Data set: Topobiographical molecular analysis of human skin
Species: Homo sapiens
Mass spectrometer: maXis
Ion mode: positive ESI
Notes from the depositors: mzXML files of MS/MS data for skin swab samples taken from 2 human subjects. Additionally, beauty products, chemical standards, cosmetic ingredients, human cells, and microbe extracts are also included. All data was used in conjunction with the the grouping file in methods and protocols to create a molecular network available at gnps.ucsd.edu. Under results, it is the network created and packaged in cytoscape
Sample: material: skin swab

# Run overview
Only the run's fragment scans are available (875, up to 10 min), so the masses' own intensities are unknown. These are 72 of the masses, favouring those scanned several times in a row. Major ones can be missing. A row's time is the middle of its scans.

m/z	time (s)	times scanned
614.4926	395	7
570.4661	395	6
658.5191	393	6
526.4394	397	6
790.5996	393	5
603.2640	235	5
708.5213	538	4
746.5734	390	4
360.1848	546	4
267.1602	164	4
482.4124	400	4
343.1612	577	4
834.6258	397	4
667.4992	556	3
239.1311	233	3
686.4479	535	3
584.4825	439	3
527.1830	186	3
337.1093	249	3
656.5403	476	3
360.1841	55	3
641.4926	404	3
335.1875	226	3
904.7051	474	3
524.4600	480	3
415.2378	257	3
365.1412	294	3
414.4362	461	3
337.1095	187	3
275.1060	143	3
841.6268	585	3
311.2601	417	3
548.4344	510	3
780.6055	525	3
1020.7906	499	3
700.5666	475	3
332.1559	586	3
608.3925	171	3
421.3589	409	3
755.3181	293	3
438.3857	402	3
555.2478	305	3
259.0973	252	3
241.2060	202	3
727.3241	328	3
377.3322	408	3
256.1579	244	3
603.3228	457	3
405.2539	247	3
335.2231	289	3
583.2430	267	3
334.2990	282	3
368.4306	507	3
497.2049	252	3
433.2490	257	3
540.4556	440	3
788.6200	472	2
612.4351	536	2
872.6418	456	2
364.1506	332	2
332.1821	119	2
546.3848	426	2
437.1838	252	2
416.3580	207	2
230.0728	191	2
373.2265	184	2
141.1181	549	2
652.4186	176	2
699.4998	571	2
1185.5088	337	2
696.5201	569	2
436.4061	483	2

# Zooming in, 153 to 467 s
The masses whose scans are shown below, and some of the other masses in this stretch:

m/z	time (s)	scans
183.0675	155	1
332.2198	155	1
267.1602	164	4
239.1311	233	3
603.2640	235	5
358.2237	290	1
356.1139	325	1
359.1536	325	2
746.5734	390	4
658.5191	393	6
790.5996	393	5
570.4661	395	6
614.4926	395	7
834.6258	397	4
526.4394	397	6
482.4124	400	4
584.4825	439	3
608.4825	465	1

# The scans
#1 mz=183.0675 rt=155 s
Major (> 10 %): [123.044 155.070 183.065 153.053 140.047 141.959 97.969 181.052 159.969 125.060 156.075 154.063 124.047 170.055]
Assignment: Ion formula probably C9H11O4+.
Assigned peaks:
- m/z 123.044 C7H7O2+ (C2H4O2 lost)
- m/z 125.060 C7H9O2+ (C2H2O2 lost)
- m/z 153.053 C8H9O3+ (CH2O lost)
- m/z 155.070 C8H11O3+ (CO lost)
- m/z 183.065 C9H11O4+ precursor
Candidates for C9H10O4 [M+H]+, with the chance of each:
- 0.26 Syringaldehyde, COc1cc(C=O)cc(OC)c1O
- 0.74 something else

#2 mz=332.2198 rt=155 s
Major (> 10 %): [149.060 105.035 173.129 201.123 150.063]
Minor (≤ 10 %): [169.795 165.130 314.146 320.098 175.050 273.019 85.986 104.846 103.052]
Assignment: Ion formula probably C15H30N3O5+. This spectrum alone may not be enough to confirm it.
Assigned peaks:
- m/z 85.986 C2NO3+
- m/z 103.052 C8H7+
- m/z 105.035 C7H5O+
- m/z 149.060 C9H9O2+
- m/z 173.129 C8H17N2O2+
- m/z 175.050 C9H7N2O2+
- m/z 201.123 C9H17N2O3+

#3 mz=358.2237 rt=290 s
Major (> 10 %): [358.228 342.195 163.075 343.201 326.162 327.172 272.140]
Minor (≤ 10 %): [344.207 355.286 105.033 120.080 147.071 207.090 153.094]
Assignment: Ion formula probably C24H28N3+. This scan alone may not settle the call.

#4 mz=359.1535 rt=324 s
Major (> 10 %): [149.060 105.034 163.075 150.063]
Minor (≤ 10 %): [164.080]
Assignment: [M+H]+ of C20H22O6, probably Triethylene glycol dibenzoate, O=C(OCCOCCOCCOC(=O)c1ccccc1)c1ccccc1.
Assigned peaks:
- m/z 105.034 C7H5O+ benzoyl
- m/z 149.060 C9H9O2+ (*CCOC(=O)c1ccccc1)
- m/z 163.075 C10H11O2+
Candidates for C20H22O6 [M+H]+, with the chance of each:
- 0.86 Triethylene glycol dibenzoate, O=C(OCCOCCOCCOC(=O)c1ccccc1)c1ccccc1
- 0.14 something else

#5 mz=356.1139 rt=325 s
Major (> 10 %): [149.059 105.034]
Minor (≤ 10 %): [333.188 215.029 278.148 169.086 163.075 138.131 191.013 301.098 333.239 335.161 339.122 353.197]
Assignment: Ion formula probably C19H18NO6+.
Assigned peaks:
- m/z 105.034 C7H5O+
- m/z 149.059 C9H9O2+
- m/z 163.075 C10H11O2+
- m/z 169.086 C9H13O3+

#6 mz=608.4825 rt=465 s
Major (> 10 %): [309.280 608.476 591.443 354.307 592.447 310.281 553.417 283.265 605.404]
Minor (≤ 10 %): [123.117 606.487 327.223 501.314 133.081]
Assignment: Ion formula probably C34H67NNaO6+. This ion alone may not settle the call.
Assigned peaks:
- m/z 123.117 C9H15+
- m/z 309.280 C20H37O2+
- m/z 608.476 C34H67NNaO6+ precursor

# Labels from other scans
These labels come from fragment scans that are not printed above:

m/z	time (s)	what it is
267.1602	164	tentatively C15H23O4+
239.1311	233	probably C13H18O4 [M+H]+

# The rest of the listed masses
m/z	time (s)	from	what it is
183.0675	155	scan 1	tentatively C9H11O4+
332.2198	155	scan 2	tentatively C15H30N3O5+
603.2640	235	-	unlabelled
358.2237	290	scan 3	tentatively C24H28N3+
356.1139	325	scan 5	tentatively C19H18NO6+
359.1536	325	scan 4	likely Triethylene glycol dibenzoate, C20H22O6 [M+H]+, usually a lab contaminant
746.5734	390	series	likely an ethoxylated polymer, in a series with steps of C2H4O
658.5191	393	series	likely an ethoxylated polymer, in a series with steps of C2H4O
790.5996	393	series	likely an ethoxylated polymer, in a series with steps of C2H4O
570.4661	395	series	likely an ethoxylated polymer, in a series with steps of C2H4O
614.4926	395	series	likely an ethoxylated polymer, in a series with steps of C2H4O
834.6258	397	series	likely an ethoxylated polymer, in a series with steps of C2H4O
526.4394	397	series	likely an ethoxylated polymer, in a series with steps of C2H4O
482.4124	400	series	likely an ethoxylated polymer, in a series with steps of C2H4O
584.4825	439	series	likely an ethoxylated polymer, in a series with steps of C2H4O
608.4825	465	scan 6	tentatively C34H67NNaO6+, in a PEG-type series, so probably a contaminant